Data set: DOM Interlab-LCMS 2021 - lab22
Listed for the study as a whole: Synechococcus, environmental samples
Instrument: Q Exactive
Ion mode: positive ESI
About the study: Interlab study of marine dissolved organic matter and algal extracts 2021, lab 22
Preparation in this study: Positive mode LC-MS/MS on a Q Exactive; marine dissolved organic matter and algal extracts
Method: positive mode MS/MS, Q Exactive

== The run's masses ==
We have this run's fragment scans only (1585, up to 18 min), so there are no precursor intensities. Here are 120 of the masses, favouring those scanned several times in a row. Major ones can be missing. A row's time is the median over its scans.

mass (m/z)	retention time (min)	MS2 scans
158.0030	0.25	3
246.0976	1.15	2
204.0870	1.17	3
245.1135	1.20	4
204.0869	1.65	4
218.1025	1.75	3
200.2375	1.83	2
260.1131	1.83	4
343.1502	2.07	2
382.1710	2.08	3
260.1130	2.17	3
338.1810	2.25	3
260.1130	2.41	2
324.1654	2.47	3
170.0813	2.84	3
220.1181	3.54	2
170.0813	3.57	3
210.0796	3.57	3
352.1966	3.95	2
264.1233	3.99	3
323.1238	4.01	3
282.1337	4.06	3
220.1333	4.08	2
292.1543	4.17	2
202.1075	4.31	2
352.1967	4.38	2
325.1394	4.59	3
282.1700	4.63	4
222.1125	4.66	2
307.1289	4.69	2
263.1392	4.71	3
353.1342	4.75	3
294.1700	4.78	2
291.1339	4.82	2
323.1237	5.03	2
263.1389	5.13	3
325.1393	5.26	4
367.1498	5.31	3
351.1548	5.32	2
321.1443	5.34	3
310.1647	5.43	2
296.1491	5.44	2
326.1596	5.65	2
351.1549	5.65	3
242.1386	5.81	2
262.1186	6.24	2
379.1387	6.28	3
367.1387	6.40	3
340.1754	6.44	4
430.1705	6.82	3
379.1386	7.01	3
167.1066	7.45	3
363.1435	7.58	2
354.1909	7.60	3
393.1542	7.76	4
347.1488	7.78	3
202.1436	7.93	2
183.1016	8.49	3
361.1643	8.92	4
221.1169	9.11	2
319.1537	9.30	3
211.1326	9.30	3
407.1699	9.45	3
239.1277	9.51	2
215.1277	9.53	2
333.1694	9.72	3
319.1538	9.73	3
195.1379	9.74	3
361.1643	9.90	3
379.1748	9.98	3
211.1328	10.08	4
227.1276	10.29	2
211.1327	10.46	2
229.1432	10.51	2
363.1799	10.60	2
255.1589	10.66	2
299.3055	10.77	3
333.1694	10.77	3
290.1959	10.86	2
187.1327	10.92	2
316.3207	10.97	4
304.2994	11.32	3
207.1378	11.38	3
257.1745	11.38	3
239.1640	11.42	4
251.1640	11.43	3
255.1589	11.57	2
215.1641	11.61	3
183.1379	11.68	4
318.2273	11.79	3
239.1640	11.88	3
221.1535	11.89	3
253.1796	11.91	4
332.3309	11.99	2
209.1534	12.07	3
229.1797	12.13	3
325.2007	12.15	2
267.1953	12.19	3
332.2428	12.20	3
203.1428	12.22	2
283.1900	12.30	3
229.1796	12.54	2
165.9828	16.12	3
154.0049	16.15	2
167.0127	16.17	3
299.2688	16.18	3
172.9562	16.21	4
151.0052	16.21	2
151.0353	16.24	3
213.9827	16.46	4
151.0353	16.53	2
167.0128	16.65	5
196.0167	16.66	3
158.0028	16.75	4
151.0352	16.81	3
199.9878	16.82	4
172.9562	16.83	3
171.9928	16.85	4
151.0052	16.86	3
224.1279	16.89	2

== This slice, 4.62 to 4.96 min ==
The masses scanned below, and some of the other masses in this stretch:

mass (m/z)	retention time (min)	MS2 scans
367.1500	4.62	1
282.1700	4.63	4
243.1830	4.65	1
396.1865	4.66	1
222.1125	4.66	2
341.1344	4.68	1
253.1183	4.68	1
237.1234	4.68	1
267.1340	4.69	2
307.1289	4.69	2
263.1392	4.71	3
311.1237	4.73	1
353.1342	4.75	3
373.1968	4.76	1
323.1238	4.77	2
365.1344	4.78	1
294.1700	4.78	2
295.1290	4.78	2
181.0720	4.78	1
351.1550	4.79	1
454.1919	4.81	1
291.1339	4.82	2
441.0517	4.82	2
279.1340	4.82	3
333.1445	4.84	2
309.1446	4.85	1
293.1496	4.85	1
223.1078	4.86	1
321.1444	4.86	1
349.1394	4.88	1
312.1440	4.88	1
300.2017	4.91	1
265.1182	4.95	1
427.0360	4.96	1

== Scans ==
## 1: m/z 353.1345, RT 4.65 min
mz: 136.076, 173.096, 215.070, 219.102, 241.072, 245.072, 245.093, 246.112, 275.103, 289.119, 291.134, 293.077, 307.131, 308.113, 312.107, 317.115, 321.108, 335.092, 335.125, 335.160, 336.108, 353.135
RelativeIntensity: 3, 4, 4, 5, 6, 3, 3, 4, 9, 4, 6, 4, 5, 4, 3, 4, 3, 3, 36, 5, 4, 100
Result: Best ion formula, uncertain: C16H21N2O7+. A better scan would help confirm this.
Peak assignments: 136.076 = C8H10NO+; 173.096 = C12H13O+ (C4H8N2O6 lost); 215.070 = C13H11O3+ (C3H10N2O4 lost); 219.102 = C13H15O3+ (C3H6N2O4 lost); 241.072 = C14H11NO3+•; 245.093 = C13H13N2O3+ (C3H8O4 lost); 246.112 = C14H16NO3+ (C2H5NO4 lost); 275.103 = C14H15N2O4+ (C2H6O3 lost); 289.119 = C15H17N2O4+ (CH2O2 + H2O lost); 291.134 = C15H19N2O4+ (CH2O3 lost); 293.077 = C13H13N2O6+ (C3H8O lost); 308.113 = C15H18NO6+ (CH3NO lost); 312.107 = C14H18NO7+ (C2H3N lost); 321.108 = C15H17N2O6+ (CH4O lost); 335.125 = C16H19N2O6+ (H2O lost); 336.108 = C16H18NO7+ (NH3 lost); 353.135 = precursor

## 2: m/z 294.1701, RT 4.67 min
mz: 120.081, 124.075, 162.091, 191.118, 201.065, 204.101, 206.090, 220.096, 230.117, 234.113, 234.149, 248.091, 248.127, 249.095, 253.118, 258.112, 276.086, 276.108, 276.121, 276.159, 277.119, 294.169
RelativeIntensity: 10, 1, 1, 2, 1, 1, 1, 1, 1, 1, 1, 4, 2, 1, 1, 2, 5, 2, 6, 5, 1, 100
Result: Best ion formula, uncertain: C16H24NO4+.

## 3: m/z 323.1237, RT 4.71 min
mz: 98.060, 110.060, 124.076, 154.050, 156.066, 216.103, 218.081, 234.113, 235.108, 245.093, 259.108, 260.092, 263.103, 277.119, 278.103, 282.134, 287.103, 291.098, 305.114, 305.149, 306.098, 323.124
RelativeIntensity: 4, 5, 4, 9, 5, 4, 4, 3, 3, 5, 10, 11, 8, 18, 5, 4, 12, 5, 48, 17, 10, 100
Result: Composition C15H19N2O6+; not identified further.
Peak assignments: 98.060 = C5H8NO+; 110.060 = C6H8NO+; 124.076 = C7H10NO+ (C8H9NO5 lost); 154.050 = C7H8NO3+ (C8H11NO3 lost); 156.066 = C7H10NO3+ (C8H9NO3 lost); 216.103 = C13H14NO2+ (C2H5NO4 lost); 218.081 = C12H12NO3+ (C3H7NO3 lost); 234.113 = C13H16NO3+ (C2H3NO3 lost); 235.108 = C12H15N2O3+ (C3H4O3 lost); 245.093 = C13H13N2O3+ (C2H6O3 lost); 259.108 = C14H15N2O3+ (CH2O2 + H2O lost); 260.092 = C14H14NO4+ (CH5NO2 lost); 263.103 = C13H15N2O4+ (C2H4O2 lost); 277.119 = C14H17N2O4+ (CH2O2 lost); 278.103 = C14H16NO5+ (CH3NO lost); 287.103 = C15H15N2O4+ (2 H2O lost); 291.098 = C14H15N2O5+ (CH4O lost); 305.114 = C15H17N2O5+ (H2O lost); 306.098 = C15H16NO6+ (NH3 lost); 323.124 = precursor

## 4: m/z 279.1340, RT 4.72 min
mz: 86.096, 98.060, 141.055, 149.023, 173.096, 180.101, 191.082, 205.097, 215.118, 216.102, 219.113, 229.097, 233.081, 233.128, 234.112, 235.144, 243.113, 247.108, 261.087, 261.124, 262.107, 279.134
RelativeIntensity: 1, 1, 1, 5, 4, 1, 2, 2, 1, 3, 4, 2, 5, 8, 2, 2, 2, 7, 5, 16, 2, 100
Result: Composition C14H19N2O4+; not identified further.
Peak assignments: 86.096 = C5H12N+ (C9H7NO4 lost); 98.060 = C5H8NO+ (C9H11NO3 lost); 141.055 = C7H9O3+ (C7H10N2O lost); 149.023 = C8H5O3+ (C6H14N2O lost); 173.096 = C12H13O+ (C2H6N2O3 lost); 180.101 = C10H14NO2+ (C4H5NO2 lost); 191.082 = C10H11N2O2+ (C4H8O2 lost); 205.097 = C11H13N2O2+ (C3H6O2 lost); 215.118 = C13H15N2O+ (CH2O2 + H2O lost); 216.102 = C13H14NO2+ (CH5NO2 lost); 219.113 = C12H15N2O2+ (C2H4O2 lost); 229.097 = C13H13N2O2+; 233.081 = C13H13O4+ (CH6N2 lost); 233.128 = C13H17N2O2+ (CH2O2 lost); 234.112 = C13H16NO3+ (CH3NO lost); 235.144 = C13H19N2O2+ (CO2 lost); 243.113 = C14H15N2O2+ (2 H2O lost); 247.108 = C13H15N2O3+ (CH4O lost); 261.124 = C14H17N2O3+ (H2O lost); 262.107 = C14H16NO4+ (NH3 lost); 279.134 = precursor

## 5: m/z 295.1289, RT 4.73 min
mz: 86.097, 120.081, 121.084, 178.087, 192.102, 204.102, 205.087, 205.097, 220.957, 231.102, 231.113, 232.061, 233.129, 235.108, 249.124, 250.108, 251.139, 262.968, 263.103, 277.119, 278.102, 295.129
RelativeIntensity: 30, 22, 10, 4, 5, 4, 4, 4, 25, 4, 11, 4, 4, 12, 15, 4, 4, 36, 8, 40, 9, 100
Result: Ion C14H19N2O5+, likely [M+H]+ of C14H18N2O5; structure open.
Peak assignments: 86.097 = C5H12N+; 120.081 = C8H10N+ (C6H9NO5 lost); 178.087 = C10H12NO2+ (C4H7NO3 lost); 192.102 = C11H14NO2+ (C3H5NO3 lost); 204.102 = C12H14NO2+ (C2H5NO3 lost); 205.087 = C12H13O3+ (C2H6N2O2 lost); 205.097 = C11H13N2O2+ (C3H6O3 lost); 231.113 = C13H15N2O2+ (CH2O2 + H2O lost); 232.061 = C12H10NO4+; 233.129 = C13H17N2O2+ (CH2O3 lost); 235.108 = C12H15N2O3+ (C2H4O2 lost); 249.124 = C13H17N2O3+ (CH2O2 lost); 250.108 = C13H16NO4+ (CH3NO lost); 251.139 = C13H19N2O3+ (CO2 lost); 263.103 = C13H15N2O4+ (CH4O lost); 277.119 = C14H17N2O4+ (H2O lost); 278.102 = C14H16NO5+ (NH3 lost); 295.129 = precursor
Possible structures for C14H18N2O5 [M+H]+ (probability): NC(=O)CCC(NC(Cc1ccccc1)C(=O)O)C(=O)O: 0.13; Aspartame, COC(=O)C(Cc1ccccc1)NC(=O)C(N)CC(=O)O: 0.07; not listed: 0.80

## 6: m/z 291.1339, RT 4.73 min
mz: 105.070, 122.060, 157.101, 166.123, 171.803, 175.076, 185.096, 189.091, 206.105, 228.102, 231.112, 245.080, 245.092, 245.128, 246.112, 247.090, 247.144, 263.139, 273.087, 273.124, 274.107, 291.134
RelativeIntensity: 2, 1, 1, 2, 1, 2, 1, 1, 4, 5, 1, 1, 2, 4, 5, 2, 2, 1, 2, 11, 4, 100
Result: Composition C15H19N2O4+; not identified further.
Peak assignments: 105.070 = C8H9+ (C7H10N2O4 lost); 122.060 = C7H8NO+ (C8H11NO3 lost); 157.101 = C12H13+ (C3H6N2O4 lost); 166.123 = C10H16NO+ (C5H3NO3 lost); 175.076 = C11H11O2+ (C4H8N2O2 lost); 185.096 = C13H13O+ (C2H6N2O3 lost); 189.091 = C12H13O2+ (C3H6N2O2 lost); 206.105 = C11H14N2O2+•; 228.102 = C14H14NO2+ (CH5NO2 lost); 231.112 = C13H15N2O2+ (C2H4O2 lost); 245.080 = C14H13O4+ (CH6N2 lost); 245.092 = C13H13N2O3+ (C2H6O lost); 245.128 = C14H17N2O2+ (CH2O2 lost); 246.112 = C14H16NO3+ (CH3NO lost); 247.144 = C14H19N2O2+ (CO2 lost); 263.139 = C14H19N2O3+ (CO lost); 273.124 = C15H17N2O3+ (H2O lost); 274.107 = C15H16NO4+ (NH3 lost); 291.134 = precursor

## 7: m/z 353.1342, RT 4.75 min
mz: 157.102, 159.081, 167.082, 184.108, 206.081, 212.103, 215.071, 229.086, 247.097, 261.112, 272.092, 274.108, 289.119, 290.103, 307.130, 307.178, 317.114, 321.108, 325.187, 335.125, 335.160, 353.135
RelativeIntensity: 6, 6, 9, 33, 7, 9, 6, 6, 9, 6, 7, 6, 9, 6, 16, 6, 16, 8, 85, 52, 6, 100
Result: Best ion formula, uncertain: C16H21N2O7+. A better scan would help confirm this.

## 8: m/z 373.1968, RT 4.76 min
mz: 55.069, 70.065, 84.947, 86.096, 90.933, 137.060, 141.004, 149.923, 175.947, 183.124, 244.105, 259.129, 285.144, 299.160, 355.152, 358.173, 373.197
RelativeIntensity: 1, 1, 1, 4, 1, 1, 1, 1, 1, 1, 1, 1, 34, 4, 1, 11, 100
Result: Ion C17H29N2O7+, likely [M+H]+ of C17H28N2O7; structure open. Likely class: Carboxylic acids and derivatives.
Peak assignments: 70.065 = C4H8N+; 86.096 = C5H12N+; 285.144 = C13H21N2O5+ (C4H8O2 lost); 299.160 = C14H23N2O5+ (C3H6O2 lost); 358.173 = C16H26N2O7+•; 373.197 = precursor

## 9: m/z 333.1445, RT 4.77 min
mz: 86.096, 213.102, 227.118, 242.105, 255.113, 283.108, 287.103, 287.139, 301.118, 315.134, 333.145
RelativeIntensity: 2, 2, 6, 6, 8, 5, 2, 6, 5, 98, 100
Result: Composition C17H21N2O5+; not identified further.
Peak assignments: 227.118 = C14H15N2O+ (C3H6O4 lost); 255.113 = C15H15N2O2+ (C2H6O3 lost); 283.108 = C16H15N2O3+; 287.139 = C16H19N2O3+ (CH2O2 lost); 301.118 = C16H17N2O4+ (CH4O lost); 315.134 = C17H19N2O4+ (H2O lost); 333.145 = precursor

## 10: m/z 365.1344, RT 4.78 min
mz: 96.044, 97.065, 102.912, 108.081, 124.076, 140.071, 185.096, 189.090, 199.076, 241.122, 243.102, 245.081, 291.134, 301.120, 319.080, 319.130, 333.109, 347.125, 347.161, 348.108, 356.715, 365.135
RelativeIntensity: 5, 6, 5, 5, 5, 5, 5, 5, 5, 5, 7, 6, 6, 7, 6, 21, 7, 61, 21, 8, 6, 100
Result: Best ion formula, uncertain: C17H21N2O7+. A better scan would help confirm this.
Peak assignments: 96.044 = C5H6NO+; 97.065 = C6H9O+; 108.081 = C7H10N+; 124.076 = C7H10NO+; 140.071 = C7H10NO2+; 185.096 = C13H13O+ (C4H8N2O6 lost); 189.090 = C12H13O2+ (C5H8N2O5 lost); 199.076 = C13H11O2+ (C4H10N2O5 lost); 241.122 = C16H17O2+ (CH4N2O5 lost); 243.102 = C15H15O3+ (C2H6N2O4 lost); 245.081 = C14H13O4+ (C3H8N2O3 lost); 291.134 = C15H19N2O4+ (C2H2O3 lost); 319.130 = C16H19N2O5+ (CH2O2 lost); 333.109 = C16H17N2O6+ (CH4O lost); 347.125 = C17H19N2O6+ (H2O lost); 348.108 = C17H18NO7+ (NH3 lost); 365.135 = precursor

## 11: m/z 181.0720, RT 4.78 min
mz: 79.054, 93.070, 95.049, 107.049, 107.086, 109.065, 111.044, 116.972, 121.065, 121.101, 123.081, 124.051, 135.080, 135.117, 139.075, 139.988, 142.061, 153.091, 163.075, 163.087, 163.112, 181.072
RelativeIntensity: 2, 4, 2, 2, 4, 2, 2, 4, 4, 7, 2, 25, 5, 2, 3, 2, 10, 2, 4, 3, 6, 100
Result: [M+H]+ of C7H8N4O2; best candidate, uncertain: Theophylline, Cn1c(=O)c2[nH]cnc2n(C)c1=O.

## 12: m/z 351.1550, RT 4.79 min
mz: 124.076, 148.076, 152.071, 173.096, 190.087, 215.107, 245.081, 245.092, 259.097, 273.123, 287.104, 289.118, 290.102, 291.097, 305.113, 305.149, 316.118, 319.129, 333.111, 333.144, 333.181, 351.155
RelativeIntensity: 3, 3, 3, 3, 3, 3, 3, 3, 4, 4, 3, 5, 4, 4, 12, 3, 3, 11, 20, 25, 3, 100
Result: Composition C17H23N2O6+; not identified further.
Peak assignments: 124.076 = C7H10NO+; 148.076 = C9H10NO+; 152.071 = C8H10NO2+ (C9H13NO4 lost); 173.096 = C12H13O+ (C5H10N2O5 lost); 190.087 = C11H12NO2+ (C6H11NO4 lost); 215.107 = C14H15O2+ (C3H8N2O4 lost); 245.081 = C14H13O4+ (C3H10N2O2 lost); 245.092 = C13H13N2O3+ (C4H10O3 lost); 259.097 = C15H15O4+ (C2H8N2O2 lost); 273.123 = C15H17N2O3+ (C2H6O3 lost); 289.118 = C15H17N2O4+ (C2H6O2 lost); 290.102 = C15H16NO5+ (C2H7NO lost); 291.097 = C14H15N2O5+ (C3H8O lost); 305.113 = C15H17N2O5+ (C2H6O lost); 305.149 = C16H21N2O4+ (CH2O2 lost); 316.118 = C17H18NO5+ (H2O + NH3 lost); 319.129 = C16H19N2O5+ (CH4O lost); 333.144 = C17H21N2O5+ (H2O lost); 351.155 = precursor

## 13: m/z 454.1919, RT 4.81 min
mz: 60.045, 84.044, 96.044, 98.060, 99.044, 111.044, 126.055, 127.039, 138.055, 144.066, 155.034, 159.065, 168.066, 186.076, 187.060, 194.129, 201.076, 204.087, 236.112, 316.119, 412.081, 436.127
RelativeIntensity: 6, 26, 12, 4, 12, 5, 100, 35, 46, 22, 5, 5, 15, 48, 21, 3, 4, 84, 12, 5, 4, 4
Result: Composition C18H32NO12+; not identified further. Likely class: Organooxygen compounds.
Peak assignments: 60.045 = C2H6NO+; 84.044 = C4H6NO+; 96.044 = C5H6NO+; 98.060 = C5H8NO+; 99.044 = C5H7O2+; 111.044 = C6H7O2+; 126.055 = C6H8NO2+; 127.039 = C6H7O3+; 138.055 = C7H8NO2+; 144.066 = C6H10NO3+; 155.034 = C7H7O4+; 159.065 = C7H11O4+; 168.066 = C8H10NO3+; 186.076 = C8H12NO4+; 187.060 = C8H11O5+; 201.076 = C9H13O5+; 204.087 = C8H14NO5+; 236.112 = C9H18NO6+

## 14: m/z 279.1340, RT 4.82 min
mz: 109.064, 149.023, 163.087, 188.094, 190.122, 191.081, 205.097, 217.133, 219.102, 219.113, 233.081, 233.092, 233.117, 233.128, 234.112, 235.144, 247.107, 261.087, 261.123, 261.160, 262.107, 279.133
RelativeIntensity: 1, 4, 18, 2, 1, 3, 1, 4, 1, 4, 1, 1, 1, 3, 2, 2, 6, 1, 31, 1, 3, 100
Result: Composition C14H19N2O4+; not identified further.
Peak assignments: 149.023 = C8H5O3+ (C6H14N2O lost); 163.087 = C9H11N2O+ (C5H8O3 lost); 190.122 = C12H16NO+ (C2H3NO3 lost); 191.081 = C10H11N2O2+ (C4H8O2 lost); 217.133 = C13H17N2O+ (CH2O3 lost); 219.113 = C12H15N2O2+ (C2H4O2 lost); 233.081 = C13H13O4+ (CH6N2 lost); 233.128 = C13H17N2O2+ (CH2O2 lost); 234.112 = C13H16NO3+ (CH3NO lost); 235.144 = C13H19N2O2+ (CO2 lost); 247.107 = C13H15N2O3+ (CH4O lost); 261.123 = C14H17N2O3+ (H2O lost); 262.107 = C14H16NO4+ (NH3 lost); 279.133 = precursor

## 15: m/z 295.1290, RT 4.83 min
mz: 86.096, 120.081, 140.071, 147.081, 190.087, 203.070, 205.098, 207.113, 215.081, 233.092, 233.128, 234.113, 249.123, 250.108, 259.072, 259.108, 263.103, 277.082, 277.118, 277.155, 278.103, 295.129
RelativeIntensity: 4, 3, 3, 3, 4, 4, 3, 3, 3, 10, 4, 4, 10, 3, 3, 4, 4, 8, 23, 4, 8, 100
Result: Composition C14H19N2O5+; not identified further.
Peak assignments: 86.096 = C5H12N+; 120.081 = C8H10N+ (C6H9NO5 lost); 140.071 = C7H10NO2+ (C7H9NO3 lost); 147.081 = C10H11O+ (C4H8N2O4 lost); 190.087 = C11H12NO2+ (C3H7NO3 lost); 203.070 = C12H11O3+ (C2H8N2O2 lost); 205.098 = C11H13N2O2+ (C3H6O3 lost); 207.113 = C11H15N2O2+ (C3H4O3 lost); 215.081 = C12H11N2O2+; 233.092 = C12H13N2O3+ (C2H6O2 lost); 233.128 = C13H17N2O2+ (CH2O3 lost); 234.113 = C13H16NO3+ (CH3NO2 lost); 249.123 = C13H17N2O3+ (CH2O2 lost); 250.108 = C13H16NO4+ (CH3NO lost); 259.108 = C14H15N2O3+ (2 H2O lost); 263.103 = C13H15N2O4+ (CH4O lost); 277.118 = C14H17N2O4+ (H2O lost); 278.103 = C14H16NO5+ (NH3 lost); 295.129 = precursor

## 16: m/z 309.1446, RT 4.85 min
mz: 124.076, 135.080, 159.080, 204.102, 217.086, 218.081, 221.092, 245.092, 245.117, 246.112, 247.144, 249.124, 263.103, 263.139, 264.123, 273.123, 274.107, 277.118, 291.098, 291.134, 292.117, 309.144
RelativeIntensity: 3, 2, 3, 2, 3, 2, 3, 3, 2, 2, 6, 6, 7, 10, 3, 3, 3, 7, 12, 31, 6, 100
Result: Composition C15H21N2O5+; not identified further.
Peak assignments: 124.076 = C7H10NO+ (C8H11NO4 lost); 135.080 = C9H11O+ (C6H10N2O4 lost); 159.080 = C11H11O+ (C4H10N2O4 lost); 204.102 = C12H14NO2+ (C3H7NO3 lost); 217.086 = C13H13O3+ (C2H8N2O2 lost); 218.081 = C12H12NO3+ (C3H9NO2 lost); 221.092 = C11H13N2O3+ (C4H8O2 lost); 245.092 = C13H13N2O3+; 246.112 = C14H16NO3+ (CH5NO2 lost); 247.144 = C14H19N2O2+ (CH2O3 lost); 249.124 = C13H17N2O3+ (C2H4O2 lost); 263.103 = C13H15N2O4+ (C2H6O lost); 263.139 = C14H19N2O3+ (CH2O2 lost); 264.123 = C14H18NO4+ (CH3NO lost); 273.123 = C15H17N2O3+ (2 H2O lost); 274.107 = C15H16NO4+ (H2O + NH3 lost); 277.118 = C14H17N2O4+ (CH4O lost); 291.134 = C15H19N2O4+ (H2O lost); 309.144 = precursor

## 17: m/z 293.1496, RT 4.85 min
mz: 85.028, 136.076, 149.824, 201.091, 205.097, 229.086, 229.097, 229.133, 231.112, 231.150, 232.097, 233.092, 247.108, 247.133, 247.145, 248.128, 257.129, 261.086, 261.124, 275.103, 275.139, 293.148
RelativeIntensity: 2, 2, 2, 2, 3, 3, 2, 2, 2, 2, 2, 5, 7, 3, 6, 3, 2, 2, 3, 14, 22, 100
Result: Composition C15H21N2O4+; not identified further.
Peak assignments: 85.028 = C4H5O2+; 136.076 = C8H10NO+ (C7H11NO3 lost); 201.091 = C13H13O2+ (C2H8N2O2 lost); 205.097 = C11H13N2O2+ (C4H8O2 lost); 229.086 = C14H13O3+; 229.097 = C13H13N2O2+; 229.133 = C14H17N2O+ (CH2O2 + H2O lost); 231.112 = C13H15N2O2+ (C2H6O2 lost); 231.150 = C14H19N2O+ (CH2O3 lost); 232.097 = C13H14NO3+ (C2H7NO lost); 233.092 = C12H13N2O3+ (C3H8O lost); 247.108 = C13H15N2O3+ (C2H6O lost); 247.145 = C14H19N2O2+ (CH2O2 lost); 248.128 = C14H18NO3+ (CH3NO lost); 257.129 = C15H17N2O2+ (2 H2O lost); 261.124 = C14H17N2O3+ (CH4O lost); 275.139 = C15H19N2O3+ (H2O lost); 293.148 = precursor

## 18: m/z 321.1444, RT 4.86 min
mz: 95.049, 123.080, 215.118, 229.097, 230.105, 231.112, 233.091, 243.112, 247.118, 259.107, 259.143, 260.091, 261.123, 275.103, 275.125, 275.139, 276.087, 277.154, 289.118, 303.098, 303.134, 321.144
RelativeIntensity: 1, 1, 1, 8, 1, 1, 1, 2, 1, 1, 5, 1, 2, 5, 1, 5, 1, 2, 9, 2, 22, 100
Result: Composition C16H21N2O5+; not identified further.
Peak assignments: 95.049 = C6H7O+; 123.080 = C8H11O+ (C8H10N2O4 lost); 215.118 = C13H15N2O+ (C3H6O4 lost); 229.097 = C13H13N2O2+ (C3H8O3 lost); 231.112 = C13H15N2O2+ (C3H6O3 lost); 233.091 = C12H13N2O3+ (C4H8O2 lost); 243.112 = C14H15N2O2+ (C2H6O3 lost); 259.107 = C14H15N2O3+ (C2H6O2 lost); 259.143 = C15H19N2O2+ (CH2O3 lost); 260.091 = C14H14NO4+ (C2H7NO lost); 261.123 = C14H17N2O3+ (C2H4O2 lost); 275.103 = C14H15N2O4+ (C2H6O lost); 275.139 = C15H19N2O3+ (CH2O2 lost); 276.087 = C14H14NO5+ (C2H7N lost); 277.154 = C15H21N2O3+ (CO2 lost); 289.118 = C15H17N2O4+ (CH4O lost); 303.134 = C16H19N2O4+ (H2O lost); 321.144 = precursor

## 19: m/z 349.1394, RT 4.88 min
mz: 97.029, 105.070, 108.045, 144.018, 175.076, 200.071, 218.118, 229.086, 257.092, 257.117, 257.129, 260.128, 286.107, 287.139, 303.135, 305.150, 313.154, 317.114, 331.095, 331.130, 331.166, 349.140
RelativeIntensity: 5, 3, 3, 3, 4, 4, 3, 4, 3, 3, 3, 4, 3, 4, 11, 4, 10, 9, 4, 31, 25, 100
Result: Ion C17H21N2O6+, likely [M+H]+ of C17H20N2O6; structure open.

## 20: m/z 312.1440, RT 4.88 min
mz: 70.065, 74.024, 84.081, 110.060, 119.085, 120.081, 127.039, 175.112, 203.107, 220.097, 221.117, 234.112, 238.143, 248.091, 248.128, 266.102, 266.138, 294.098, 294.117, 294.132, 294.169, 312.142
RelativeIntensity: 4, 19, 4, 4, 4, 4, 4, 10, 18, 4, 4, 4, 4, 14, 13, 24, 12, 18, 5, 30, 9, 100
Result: Losses from the precursor: CH2O2 to 266.138, C2H6O to 266.102, CH2O2 + H2O to 248.128, C2H2O3 to 238.143. By mass alone: 127.039 C6H7O3+, 120.081 C8H10N+, 119.085 C9H11+, 110.060 C6H8NO+, 84.081 C5H10N+, 74.024 C2H4NO2+, 70.065 C4H8N+.

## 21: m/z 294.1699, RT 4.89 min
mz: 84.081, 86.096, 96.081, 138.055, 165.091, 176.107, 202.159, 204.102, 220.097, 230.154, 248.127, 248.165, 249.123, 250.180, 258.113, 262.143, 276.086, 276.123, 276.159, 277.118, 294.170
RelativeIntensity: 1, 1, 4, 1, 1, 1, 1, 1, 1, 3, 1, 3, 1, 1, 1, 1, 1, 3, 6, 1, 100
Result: Composition C16H24NO4+; not identified further.
Peak assignments: 84.081 = C5H10N+; 86.096 = C5H12N+; 96.081 = C6H10N+ (C10H14O4 lost); 138.055 = C7H8NO2+ (C9H16O2 lost); 165.091 = C10H13O2+ (C6H11NO2 lost); 176.107 = C11H14NO+ (C5H10O3 lost); 202.159 = C14H20N+ (C2H4O4 lost); 204.102 = C12H14NO2+ (C4H10O2 lost); 220.097 = C12H14NO3+ (C4H10O lost); 230.154 = C15H20NO+ (CH2O2 + H2O lost); 248.127 = C14H18NO3+ (C2H6O lost); 248.165 = C15H22NO2+ (CH2O2 lost); 250.180 = C15H24NO2+ (CO2 lost); 262.143 = C15H20NO3+ (CH4O lost); 276.159 = C16H22NO3+ (H2O lost); 294.170 = precursor

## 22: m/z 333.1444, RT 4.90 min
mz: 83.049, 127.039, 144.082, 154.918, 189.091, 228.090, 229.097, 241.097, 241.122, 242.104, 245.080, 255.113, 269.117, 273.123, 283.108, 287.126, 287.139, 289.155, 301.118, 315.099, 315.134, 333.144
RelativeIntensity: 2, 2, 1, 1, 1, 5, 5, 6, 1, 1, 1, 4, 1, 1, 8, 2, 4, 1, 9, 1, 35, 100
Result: Ion C17H21N2O5+, likely [M+H]+ of C17H20N2O5; structure open.
Peak assignments: 83.049 = C5H7O+; 127.039 = C6H7O3+; 228.090 = C13H12N2O2+•; 229.097 = C13H13N2O2+ (C4H8O3 lost); 241.097 = C14H13N2O2+ (C3H8O3 lost); 255.113 = C15H15N2O2+ (C2H6O3 lost); 273.123 = C15H17N2O3+ (C2H4O2 lost); 283.108 = C16H15N2O3+; 287.139 = C16H19N2O3+ (CH2O2 lost); 301.118 = C16H17N2O4+ (CH4O lost); 315.134 = C17H19N2O4+ (H2O lost); 333.144 = precursor

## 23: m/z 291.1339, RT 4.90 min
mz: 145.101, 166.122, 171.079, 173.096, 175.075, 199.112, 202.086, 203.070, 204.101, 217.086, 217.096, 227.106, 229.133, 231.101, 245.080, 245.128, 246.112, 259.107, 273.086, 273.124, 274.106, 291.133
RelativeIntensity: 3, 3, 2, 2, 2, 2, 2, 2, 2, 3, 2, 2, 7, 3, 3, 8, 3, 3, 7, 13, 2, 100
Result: Ion C15H19N2O4+, likely [M+H]+ of C15H18N2O4; structure open.
Peak assignments: 145.101 = C11H13+ (C4H6N2O4 lost); 166.122 = C10H16NO+ (C5H3NO3 lost); 171.079 = C12H11O+ (C3H8N2O3 lost); 173.096 = C12H13O+ (C3H6N2O3 lost); 175.075 = C11H11O2+ (C4H8N2O2 lost); 199.112 = C14H15O+ (CH4N2O3 lost); 202.086 = C12H12NO2+ (C3H7NO2 lost); 203.070 = C12H11O3+ (C3H8N2O lost); 204.101 = C12H14NO2+ (C3H5NO2 lost); 217.086 = C13H13O3+ (C2H6N2O lost); 217.096 = C12H13N2O2+ (C3H6O2 lost); 229.133 = C14H17N2O+ (CH2O3 lost); 231.101 = C14H15O3+ (CH4N2O lost); 245.080 = C14H13O4+ (CH6N2 lost); 245.128 = C14H17N2O2+ (CH2O2 lost); 246.112 = C14H16NO3+ (CH3NO lost); 259.107 = C14H15N2O3+ (CH4O lost); 273.124 = C15H17N2O3+ (H2O lost); 274.106 = C15H16NO4+ (NH3 lost); 291.133 = precursor

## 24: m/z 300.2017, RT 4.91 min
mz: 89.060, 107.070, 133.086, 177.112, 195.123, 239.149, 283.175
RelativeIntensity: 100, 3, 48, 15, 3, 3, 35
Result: [M+NH4]+ of C12H26O7: Hexaethylene glycol, OCCOCCOCCOCCOCCOCCO. Likely class: Organooxygen compounds.
Peak assignments: 89.060 = C4H9O2+; 133.086 = C6H13O3+; 283.175 = C12H27O7+ (NH3 lost)
Possible structures for C12H26O7 [M+NH4]+ (probability): Hexaethylene glycol, OCCOCCOCCOCCOCCOCCO: 0.95; not listed: 0.05

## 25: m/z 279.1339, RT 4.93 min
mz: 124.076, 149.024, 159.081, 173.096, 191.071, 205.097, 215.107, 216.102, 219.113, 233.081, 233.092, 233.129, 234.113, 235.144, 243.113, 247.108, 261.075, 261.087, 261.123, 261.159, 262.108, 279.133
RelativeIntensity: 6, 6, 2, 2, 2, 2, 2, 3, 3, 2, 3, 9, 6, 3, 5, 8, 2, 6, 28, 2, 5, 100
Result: Composition C14H19N2O4+; not identified further.
Peak assignments: 124.076 = C7H10NO+ (C7H9NO3 lost); 149.024 = C8H5O3+ (C6H14N2O lost); 159.081 = C11H11O+ (C3H8N2O3 lost); 173.096 = C12H13O+ (C2H6N2O3 lost); 191.071 = C11H11O3+ (C3H8N2O lost); 205.097 = C11H13N2O2+ (C3H6O2 lost); 216.102 = C13H14NO2+ (CH5NO2 lost); 219.113 = C12H15N2O2+ (C2H4O2 lost); 233.081 = C13H13O4+ (CH6N2 lost); 233.092 = C12H13N2O3+ (C2H6O lost); 233.129 = C13H17N2O2+ (CH2O2 lost); 234.113 = C13H16NO3+ (CH3NO lost); 235.144 = C13H19N2O2+ (CO2 lost); 243.113 = C14H15N2O2+ (2 H2O lost); 247.108 = C13H15N2O3+ (CH4O lost); 261.123 = C14H17N2O3+ (H2O lost); 262.108 = C14H16NO4+ (NH3 lost); 279.133 = precursor

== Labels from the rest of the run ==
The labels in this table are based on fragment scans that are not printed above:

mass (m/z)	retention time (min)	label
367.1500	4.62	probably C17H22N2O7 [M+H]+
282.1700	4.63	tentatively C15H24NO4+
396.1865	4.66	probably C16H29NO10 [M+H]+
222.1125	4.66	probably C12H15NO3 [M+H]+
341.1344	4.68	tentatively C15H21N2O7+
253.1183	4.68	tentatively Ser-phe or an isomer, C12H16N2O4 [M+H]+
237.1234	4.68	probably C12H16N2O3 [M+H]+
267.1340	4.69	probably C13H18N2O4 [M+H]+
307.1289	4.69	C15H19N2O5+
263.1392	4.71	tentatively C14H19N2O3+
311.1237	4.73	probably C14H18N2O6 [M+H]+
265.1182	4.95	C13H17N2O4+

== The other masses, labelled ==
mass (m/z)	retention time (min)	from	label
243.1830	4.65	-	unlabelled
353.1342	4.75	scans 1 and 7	tentatively C16H21N2O7+
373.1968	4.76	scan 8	probably C17H28N2O7 [M+H]+
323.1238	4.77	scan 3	C15H19N2O6+
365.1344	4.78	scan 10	tentatively C17H21N2O7+
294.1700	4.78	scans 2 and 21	tentatively C16H24NO4+
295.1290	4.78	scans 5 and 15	probably C14H18N2O5 [M+H]+
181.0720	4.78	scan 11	tentatively Theophylline, C7H8N4O2 [M+H]+
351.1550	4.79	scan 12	C17H23N2O6+
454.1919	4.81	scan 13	C18H32NO12+
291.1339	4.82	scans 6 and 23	probably C15H18N2O4 [M+H]+
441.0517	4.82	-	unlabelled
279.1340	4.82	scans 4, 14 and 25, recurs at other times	C14H19N2O4+ (perhaps background, or a peak's tail)
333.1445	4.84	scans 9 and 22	probably C17H20N2O5 [M+H]+
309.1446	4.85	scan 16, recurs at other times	C15H21N2O5+ (perhaps background, or a peak's tail)
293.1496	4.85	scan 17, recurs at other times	C15H21N2O4+ (perhaps background, or a peak's tail)
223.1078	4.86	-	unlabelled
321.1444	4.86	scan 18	C16H21N2O5+
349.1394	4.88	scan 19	probably C17H20N2O6 [M+H]+
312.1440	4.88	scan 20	unlabelled
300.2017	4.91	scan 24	Hexaethylene glycol, C12H26O7 [M+NH4]+, usually a lab contaminant
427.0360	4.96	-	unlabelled